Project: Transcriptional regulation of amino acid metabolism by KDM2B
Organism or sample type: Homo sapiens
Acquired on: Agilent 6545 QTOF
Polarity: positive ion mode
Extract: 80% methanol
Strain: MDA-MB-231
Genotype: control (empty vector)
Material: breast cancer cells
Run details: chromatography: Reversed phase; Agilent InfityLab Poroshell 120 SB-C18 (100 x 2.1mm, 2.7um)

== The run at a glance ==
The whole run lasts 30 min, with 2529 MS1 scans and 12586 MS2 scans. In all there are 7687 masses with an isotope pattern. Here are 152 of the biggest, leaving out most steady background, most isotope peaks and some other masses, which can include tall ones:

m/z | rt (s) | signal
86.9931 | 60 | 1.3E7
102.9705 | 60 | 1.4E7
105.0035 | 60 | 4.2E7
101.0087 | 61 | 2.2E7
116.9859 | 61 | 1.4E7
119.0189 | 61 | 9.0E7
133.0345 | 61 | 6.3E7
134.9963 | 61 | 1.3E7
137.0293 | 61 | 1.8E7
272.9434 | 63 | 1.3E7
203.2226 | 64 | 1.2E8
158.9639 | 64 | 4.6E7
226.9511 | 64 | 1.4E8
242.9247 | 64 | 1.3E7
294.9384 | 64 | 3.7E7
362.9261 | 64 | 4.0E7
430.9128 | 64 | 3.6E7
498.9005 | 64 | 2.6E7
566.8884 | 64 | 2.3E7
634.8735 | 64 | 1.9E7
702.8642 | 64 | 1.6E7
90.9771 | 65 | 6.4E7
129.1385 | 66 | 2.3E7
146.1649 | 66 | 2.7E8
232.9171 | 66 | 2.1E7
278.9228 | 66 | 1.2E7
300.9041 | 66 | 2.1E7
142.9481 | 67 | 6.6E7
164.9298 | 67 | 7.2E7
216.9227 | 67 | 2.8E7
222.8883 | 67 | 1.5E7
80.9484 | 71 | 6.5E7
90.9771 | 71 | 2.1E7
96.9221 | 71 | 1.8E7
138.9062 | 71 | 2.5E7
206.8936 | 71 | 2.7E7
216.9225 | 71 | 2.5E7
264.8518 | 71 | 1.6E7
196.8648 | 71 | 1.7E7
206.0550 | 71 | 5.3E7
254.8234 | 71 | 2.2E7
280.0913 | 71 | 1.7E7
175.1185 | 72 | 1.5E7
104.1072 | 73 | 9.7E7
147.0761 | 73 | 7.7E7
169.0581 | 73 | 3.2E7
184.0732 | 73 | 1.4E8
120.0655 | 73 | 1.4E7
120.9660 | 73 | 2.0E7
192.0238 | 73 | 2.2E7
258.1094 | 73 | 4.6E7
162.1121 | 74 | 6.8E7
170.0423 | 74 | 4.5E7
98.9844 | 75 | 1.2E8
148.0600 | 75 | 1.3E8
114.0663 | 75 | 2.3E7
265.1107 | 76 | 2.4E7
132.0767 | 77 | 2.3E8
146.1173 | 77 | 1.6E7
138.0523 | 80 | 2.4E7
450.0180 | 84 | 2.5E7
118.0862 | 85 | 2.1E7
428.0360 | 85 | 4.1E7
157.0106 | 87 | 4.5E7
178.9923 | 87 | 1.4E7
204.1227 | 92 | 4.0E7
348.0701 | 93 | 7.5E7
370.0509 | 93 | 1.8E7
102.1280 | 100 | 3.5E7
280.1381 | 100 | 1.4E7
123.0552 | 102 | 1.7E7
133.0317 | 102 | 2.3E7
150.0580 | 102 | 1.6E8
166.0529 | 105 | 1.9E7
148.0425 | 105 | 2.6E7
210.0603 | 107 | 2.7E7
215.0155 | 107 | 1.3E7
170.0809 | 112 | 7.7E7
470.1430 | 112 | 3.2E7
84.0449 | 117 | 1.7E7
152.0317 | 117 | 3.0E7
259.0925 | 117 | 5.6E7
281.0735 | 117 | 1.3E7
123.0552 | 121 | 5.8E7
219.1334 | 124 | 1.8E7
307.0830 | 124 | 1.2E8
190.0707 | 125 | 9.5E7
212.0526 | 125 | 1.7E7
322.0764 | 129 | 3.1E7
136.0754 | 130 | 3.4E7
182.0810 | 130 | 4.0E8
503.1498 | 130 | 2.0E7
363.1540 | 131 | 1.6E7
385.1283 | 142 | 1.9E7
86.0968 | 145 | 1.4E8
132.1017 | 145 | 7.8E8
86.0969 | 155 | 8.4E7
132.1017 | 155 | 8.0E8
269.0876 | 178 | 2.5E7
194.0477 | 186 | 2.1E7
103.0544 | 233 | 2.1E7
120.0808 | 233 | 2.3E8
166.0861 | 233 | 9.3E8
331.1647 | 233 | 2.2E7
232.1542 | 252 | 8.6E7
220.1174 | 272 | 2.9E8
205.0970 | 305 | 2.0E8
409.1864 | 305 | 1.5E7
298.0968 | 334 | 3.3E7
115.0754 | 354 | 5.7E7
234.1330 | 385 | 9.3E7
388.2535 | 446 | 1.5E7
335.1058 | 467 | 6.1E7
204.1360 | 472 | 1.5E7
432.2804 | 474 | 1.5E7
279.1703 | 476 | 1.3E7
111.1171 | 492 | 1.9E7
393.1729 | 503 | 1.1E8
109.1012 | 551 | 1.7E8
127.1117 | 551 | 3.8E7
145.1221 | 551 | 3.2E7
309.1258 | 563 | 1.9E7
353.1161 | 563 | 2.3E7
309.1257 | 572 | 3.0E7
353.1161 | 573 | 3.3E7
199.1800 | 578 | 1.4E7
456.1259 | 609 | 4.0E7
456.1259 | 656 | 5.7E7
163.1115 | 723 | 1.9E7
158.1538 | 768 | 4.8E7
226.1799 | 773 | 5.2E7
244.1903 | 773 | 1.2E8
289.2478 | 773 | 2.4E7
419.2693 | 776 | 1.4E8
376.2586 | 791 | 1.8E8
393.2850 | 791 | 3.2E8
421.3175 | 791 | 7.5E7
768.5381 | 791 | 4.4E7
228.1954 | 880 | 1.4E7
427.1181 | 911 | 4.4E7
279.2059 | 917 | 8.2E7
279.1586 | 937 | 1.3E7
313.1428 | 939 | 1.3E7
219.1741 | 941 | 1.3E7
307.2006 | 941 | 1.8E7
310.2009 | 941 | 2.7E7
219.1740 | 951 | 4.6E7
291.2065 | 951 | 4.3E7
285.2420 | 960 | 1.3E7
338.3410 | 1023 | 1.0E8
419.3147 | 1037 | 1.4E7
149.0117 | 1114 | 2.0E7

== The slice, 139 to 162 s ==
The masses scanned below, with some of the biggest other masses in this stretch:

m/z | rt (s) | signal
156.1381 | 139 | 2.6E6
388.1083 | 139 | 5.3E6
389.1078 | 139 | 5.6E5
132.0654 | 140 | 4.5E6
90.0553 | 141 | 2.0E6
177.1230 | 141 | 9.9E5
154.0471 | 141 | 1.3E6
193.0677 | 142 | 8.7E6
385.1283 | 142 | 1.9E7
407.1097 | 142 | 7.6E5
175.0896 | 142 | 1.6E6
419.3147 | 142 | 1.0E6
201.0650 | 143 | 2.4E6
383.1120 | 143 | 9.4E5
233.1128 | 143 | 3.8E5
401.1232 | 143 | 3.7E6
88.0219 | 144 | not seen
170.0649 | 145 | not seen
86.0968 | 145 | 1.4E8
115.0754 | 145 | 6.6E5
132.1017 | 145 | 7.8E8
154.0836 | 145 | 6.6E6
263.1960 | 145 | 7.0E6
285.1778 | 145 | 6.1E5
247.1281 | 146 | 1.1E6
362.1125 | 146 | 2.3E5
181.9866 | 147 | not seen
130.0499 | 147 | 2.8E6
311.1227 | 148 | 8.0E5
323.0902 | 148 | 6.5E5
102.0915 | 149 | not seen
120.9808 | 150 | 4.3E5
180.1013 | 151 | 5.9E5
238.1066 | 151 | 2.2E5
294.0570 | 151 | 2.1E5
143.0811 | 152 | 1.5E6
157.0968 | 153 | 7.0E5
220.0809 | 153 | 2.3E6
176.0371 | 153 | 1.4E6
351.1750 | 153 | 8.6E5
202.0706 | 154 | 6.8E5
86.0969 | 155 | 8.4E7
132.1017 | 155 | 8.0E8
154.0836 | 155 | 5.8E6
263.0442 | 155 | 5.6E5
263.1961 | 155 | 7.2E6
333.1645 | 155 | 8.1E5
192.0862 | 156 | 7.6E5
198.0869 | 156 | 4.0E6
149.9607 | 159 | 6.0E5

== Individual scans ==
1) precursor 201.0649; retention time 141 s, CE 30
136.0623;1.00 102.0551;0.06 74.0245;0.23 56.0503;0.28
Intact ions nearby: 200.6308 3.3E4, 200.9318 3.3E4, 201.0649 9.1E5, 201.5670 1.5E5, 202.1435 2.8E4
Reads as multiply charged ion. This ion alone may not settle the call.

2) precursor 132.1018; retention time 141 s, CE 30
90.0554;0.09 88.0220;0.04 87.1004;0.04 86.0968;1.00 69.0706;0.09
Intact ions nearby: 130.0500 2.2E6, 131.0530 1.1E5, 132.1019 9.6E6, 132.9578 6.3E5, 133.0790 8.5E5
Composition C6H14NO2+; not identified further. Class: Carboxylic acids and derivatives. Possibly formed in the source.
Peak formulas, by exact mass: 69.0706: C5H9+ (CH5NO2 lost); 86.0968: C5H12N+ (CH2O2 lost); 90.0554: C3H8NO2+ (C3H6 lost)

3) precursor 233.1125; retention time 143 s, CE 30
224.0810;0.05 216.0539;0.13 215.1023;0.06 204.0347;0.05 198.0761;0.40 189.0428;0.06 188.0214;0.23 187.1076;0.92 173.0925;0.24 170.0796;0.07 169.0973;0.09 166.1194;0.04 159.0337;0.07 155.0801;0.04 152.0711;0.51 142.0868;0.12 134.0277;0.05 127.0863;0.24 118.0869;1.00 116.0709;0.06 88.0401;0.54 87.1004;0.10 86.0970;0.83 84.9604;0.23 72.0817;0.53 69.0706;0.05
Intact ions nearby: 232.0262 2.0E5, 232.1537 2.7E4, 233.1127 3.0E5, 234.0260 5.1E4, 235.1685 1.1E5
C9H17N2O5+; most likely C9H16N2O5 as [M+H]+. No structure assigned.
Chance of each structure for C9H16N2O5 [M+H]+: 0.18 Aspartyl-Valine, CC(C)C(NC(=O)C(N)CC(=O)O)C(=O)O; 0.82 something else
Peak formulas, by exact mass: 69.0706: C5H9+; 72.0817: C4H10N+; 86.0970: C5H12N+; 88.0401: C3H6NO2+; 116.0709: C5H10NO2+; 118.0869: C5H12NO2+; 127.0863: C6H11N2O+; 142.0868: C7H12NO2+ (C2H5NO3 lost); 152.0711: C8H10NO2+; 169.0973: C8H13N2O2+ (CH2O2 + H2O lost); 173.0925: C7H13N2O3+ (C2H4O2 lost); 187.1076: C8H15N2O3+ (CH2O2 lost); 198.0761: C9H12NO4+ (H2O + NH3 lost)

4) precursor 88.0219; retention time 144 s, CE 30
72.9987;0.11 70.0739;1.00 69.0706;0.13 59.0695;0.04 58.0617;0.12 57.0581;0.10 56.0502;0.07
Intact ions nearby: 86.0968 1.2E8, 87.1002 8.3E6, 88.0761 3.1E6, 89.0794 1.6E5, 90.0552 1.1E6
Fragments with one fitting formula: 56.0502 C3H6N+.

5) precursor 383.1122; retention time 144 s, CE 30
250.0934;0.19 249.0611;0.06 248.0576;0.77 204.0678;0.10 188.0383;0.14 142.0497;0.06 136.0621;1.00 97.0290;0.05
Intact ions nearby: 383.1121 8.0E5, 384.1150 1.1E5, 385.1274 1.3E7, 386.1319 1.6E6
C14H19N6O5S+; most likely C14H18N6O5S as [M+H]+. No structure assigned.
Peak formulas, by exact mass: 97.0290: C5H5O2+; 136.0621: C5H6N5+; 142.0497: C6H8NO3+; 188.0383: C7H10NO3S+; 250.0934: C10H12N5O3+

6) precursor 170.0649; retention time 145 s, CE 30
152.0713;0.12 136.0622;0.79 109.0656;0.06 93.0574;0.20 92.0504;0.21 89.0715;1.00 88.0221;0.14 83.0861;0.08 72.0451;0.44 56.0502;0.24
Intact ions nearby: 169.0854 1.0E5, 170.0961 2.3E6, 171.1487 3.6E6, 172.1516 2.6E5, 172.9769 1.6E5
Fragments with one fitting formula: 109.0656 C7H9O+, 83.0861 C6H11+, 72.0451 C3H6NO+.

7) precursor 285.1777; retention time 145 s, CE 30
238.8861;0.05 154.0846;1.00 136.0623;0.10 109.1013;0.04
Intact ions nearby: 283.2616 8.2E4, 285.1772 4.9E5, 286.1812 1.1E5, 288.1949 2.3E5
Appears at about the same time as scan 2, and the two masses fit one molecule, C6H13NO2, as [M+H]+ there and [2M+Na]+ here. So this ion is probably C12H26N2NaO4+.
Peak formulas, by exact mass: 109.1013: C8H13+; 154.0846: C6H13NNaO2+

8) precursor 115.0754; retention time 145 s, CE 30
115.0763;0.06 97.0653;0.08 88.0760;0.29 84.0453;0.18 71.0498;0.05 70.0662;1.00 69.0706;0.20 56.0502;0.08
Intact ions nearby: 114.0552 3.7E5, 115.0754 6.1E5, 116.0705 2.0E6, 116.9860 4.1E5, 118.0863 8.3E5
Precursor loses CH2O2 to 69.0706. Fragments with one fitting formula: 97.0653 C6H9O+, 56.0502 C3H6N+.

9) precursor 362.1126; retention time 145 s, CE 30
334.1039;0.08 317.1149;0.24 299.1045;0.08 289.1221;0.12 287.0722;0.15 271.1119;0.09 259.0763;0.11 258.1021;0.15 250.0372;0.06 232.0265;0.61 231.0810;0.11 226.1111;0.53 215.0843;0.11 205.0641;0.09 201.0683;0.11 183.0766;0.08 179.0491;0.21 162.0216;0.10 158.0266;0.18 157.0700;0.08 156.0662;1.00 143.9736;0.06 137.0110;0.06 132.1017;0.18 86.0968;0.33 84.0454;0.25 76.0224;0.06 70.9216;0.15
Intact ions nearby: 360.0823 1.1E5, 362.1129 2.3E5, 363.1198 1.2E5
Fragments with one fitting formula: 156.0662 C7H10NO3+, 86.0968 C5H12N+. Often a marker: 86.0968 (leucine or isoleucine immonium); isomers are possible.

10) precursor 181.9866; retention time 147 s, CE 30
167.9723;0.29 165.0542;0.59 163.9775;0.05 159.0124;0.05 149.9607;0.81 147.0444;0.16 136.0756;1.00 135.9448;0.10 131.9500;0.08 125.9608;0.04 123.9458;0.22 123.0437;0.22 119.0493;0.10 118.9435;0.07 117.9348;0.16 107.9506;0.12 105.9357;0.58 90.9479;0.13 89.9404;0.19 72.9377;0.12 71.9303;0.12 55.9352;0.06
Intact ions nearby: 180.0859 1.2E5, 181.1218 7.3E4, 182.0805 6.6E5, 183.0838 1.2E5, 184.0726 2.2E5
Reads as inorganic or metal-containing ion.

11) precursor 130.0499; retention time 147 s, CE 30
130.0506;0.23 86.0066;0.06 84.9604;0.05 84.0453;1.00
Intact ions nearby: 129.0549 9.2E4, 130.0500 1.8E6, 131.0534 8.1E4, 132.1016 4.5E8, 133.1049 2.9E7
Composition C5H8NO3+; not identified further. Possibly formed in the source.
Peak formulas, by exact mass: 84.0453: C4H6NO+ (CH2O2 lost); 130.0506: C5H8NO3+ precursor

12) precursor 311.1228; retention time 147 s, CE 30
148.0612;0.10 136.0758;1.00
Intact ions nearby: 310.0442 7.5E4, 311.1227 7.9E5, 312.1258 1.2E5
[M+H]+ of C14H18N2O6; a weak lead is tyrosylglutamic acid, NC(Cc1ccc(O)cc1)C(=O)NC(CCC(=O)O)C(=O)O or something close to it.
Peak formulas, by exact mass: 136.0758: C8H10NO+; 148.0612: C5H10NO4+

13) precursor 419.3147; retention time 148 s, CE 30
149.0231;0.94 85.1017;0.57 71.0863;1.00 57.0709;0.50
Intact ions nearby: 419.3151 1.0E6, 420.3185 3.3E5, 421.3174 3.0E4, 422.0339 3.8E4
Fragments with one fitting formula: 85.1017 C6H13+, 71.0863 C5H11+.

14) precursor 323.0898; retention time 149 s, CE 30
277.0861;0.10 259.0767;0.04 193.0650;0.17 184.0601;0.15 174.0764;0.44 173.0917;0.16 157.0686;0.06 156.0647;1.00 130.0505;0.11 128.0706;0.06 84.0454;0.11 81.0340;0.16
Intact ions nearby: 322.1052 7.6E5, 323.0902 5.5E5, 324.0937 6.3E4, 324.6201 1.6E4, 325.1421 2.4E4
C11H19N2O7S+; most likely C11H18N2O7S as [M+H]+. No structure assigned.
Chance of each structure for C11H18N2O7S [M+H]+: 0.15 CC(NC(CCC(=O)O)C(=O)O)C(=O)NC(CS)C(=O)O (in silico); 0.85 something else
Peak formulas, by exact mass: 81.0340: C5H5O+; 84.0454: C4H6NO+; 128.0706: C6H10NO2+; 130.0505: C5H8NO3+; 173.0917: C7H13N2O3+; 174.0764: C7H12NO4+; 184.0601: C8H10NO4+; 193.0650: C6H13N2O3S+; 277.0861: C10H17N2O5S+ (CH2O2 lost)

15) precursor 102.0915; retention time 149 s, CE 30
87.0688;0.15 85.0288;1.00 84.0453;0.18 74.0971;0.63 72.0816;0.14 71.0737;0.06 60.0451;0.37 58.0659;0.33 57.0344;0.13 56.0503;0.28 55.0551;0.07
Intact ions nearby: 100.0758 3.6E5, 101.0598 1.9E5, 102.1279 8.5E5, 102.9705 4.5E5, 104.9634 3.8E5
Composition C5H12NO+; not identified further.
Peak formulas, by exact mass: 55.0551: C4H7+ (CH5NO lost); 56.0503: C3H6N+ (C2H6O lost); 57.0344: C3H5O+ (C2H7N lost); 58.0659: C3H8N+ (C2H4O lost); 60.0451: C2H6NO+ (C3H6 lost); 72.0816: C4H10N+ (CH2O lost); 74.0971: C4H12N+ (CO lost)

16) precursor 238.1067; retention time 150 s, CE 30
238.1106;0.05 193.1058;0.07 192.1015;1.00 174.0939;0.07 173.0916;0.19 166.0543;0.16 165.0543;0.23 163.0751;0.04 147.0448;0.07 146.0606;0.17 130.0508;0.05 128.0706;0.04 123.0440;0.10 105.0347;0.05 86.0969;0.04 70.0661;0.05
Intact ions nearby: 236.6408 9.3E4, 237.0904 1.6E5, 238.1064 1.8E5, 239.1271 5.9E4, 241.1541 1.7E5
Ion formula probably C12H16NO4+. This spectrum alone may not be enough to confirm it.

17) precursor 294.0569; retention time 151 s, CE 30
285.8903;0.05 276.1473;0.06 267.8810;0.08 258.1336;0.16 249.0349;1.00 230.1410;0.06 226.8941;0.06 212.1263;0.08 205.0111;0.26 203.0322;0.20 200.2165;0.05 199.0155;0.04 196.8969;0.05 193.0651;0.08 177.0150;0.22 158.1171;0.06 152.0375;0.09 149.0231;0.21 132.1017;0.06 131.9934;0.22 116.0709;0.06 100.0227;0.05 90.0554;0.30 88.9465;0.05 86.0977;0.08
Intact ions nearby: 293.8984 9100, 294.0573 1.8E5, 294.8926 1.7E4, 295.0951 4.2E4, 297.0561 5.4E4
Fragments with one fitting formula: 116.0709 C5H10NO2+, 90.0554 C3H8NO2+.

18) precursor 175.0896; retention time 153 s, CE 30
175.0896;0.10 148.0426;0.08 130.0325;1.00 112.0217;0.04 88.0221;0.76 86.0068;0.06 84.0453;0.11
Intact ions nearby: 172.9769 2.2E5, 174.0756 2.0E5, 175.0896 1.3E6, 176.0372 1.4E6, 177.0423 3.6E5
C7H15N2OS+; most likely C7H14N2OS as [M+H]+. No structure assigned.
Chance of each structure for C7H14N2OS [M+H]+: 0.36 N,N-dimethylmorpholine-4-carbothioamide, CN(C)C(=S)N1CCOCC1; 0.64 something else
Peak formulas, by exact mass: 84.0453: C4H6NO+ (C3H9NS lost); 86.0068: C3H4NS+ (C4H11NO lost); 88.0221: C3H6NS+ (C4H9NO lost); 112.0217: C5H6NS+; 130.0325: C5H8NOS+ (C2H7N lost); 175.0896: C7H15N2OS+ precursor

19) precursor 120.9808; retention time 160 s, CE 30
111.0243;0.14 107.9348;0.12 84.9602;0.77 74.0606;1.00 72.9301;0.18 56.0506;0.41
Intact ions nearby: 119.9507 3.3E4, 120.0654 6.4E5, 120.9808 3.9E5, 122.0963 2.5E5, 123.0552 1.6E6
Precursor loses 2 H2O to 84.9602.

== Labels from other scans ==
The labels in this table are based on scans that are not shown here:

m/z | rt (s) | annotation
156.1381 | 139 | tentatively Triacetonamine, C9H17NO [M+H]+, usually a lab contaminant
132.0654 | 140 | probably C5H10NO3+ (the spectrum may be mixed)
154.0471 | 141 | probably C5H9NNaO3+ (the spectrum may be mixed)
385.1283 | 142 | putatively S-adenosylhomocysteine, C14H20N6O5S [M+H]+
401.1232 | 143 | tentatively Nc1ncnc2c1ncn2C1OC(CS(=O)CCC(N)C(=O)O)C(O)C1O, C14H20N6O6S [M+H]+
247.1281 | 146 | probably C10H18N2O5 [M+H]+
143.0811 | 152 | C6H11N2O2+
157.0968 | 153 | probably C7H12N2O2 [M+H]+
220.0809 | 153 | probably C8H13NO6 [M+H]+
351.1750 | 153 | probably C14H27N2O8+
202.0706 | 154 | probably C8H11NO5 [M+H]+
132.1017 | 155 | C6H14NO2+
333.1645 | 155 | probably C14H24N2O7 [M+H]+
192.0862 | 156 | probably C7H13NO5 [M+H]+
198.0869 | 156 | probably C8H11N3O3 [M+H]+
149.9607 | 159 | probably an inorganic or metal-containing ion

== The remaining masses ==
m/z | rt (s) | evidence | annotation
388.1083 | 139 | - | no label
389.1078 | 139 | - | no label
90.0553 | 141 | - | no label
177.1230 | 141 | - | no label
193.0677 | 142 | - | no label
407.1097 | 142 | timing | probably [M+Na]+ of the molecule that gives 385.1283 (putatively S-adenosylhomocysteine)
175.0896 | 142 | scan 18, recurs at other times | probably C7H14N2OS [M+H]+ (perhaps background, or a peak's tail)
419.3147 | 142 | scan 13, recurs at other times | no label (perhaps background, or a peak's tail)
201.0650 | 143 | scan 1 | probably a multiply charged ion
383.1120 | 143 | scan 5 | probably C14H18N6O5S [M+H]+
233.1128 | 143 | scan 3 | probably C9H16N2O5 [M+H]+
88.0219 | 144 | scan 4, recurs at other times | no label (perhaps background, or a peak's tail)
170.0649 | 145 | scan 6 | no label
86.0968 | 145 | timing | probably an in-source fragment of the molecule that gives 132.1017 (C6H13NO2)
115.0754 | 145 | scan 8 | no label
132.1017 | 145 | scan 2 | C6H14NO2+, which with 154.0836, 263.1960, 285.1778 and 86.0968 fits [M+H]+ of C6H13NO2
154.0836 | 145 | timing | probably [M+Na]+ of the molecule that gives 132.1017 (C6H13NO2)
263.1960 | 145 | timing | probably [2M+H]+ of the molecule that gives 132.1017 (C6H13NO2)
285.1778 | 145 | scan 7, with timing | probably [2M+Na]+ of the molecule that gives 132.1017 (C6H13NO2)
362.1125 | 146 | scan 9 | no label
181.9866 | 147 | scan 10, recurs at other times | probably an inorganic or metal-containing ion (not in the survey scan, so doubtful) (perhaps background, or a peak's tail)
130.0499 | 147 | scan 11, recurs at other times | C5H8NO3+ (perhaps background, or a peak's tail)
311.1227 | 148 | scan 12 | tentatively tyrosylglutamic acid or an isomer, C14H18N2O6 [M+H]+
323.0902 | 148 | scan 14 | probably C11H18N2O7S [M+H]+
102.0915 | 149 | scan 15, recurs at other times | C5H12NO+ (not in the survey scan, so doubtful) (perhaps background, or a peak's tail)
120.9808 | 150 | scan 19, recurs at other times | no label (perhaps background, or a peak's tail)
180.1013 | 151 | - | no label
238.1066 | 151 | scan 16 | tentatively C12H16NO4+
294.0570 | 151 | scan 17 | no label
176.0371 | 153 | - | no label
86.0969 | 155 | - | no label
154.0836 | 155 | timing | probably [M+Na]+ of the molecule that gives 132.1017 (C6H13NO2)
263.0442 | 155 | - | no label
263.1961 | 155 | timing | probably [2M+H]+ of the molecule that gives 132.1017 (C6H13NO2)

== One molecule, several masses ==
- At 142 s, 2 masses probably come from one molecule, putatively S-adenosylhomocysteine (C14H20N6O5S): 385.1283 [M+H]+ and 407.1097 [M+Na]+.
- At 145 s, 5 masses probably come from one molecule, C6H13NO2: 132.1017 [M+H]+, 154.0836 [M+Na]+, 263.1960 [2M+H]+, 285.1778 [2M+Na]+ and 86.0968 fragment.
- At 155 s, 3 masses probably come from one molecule, C6H13NO2: 132.1017 [M+H]+, 154.0836 [M+Na]+ and 263.1961 [2M+H]+.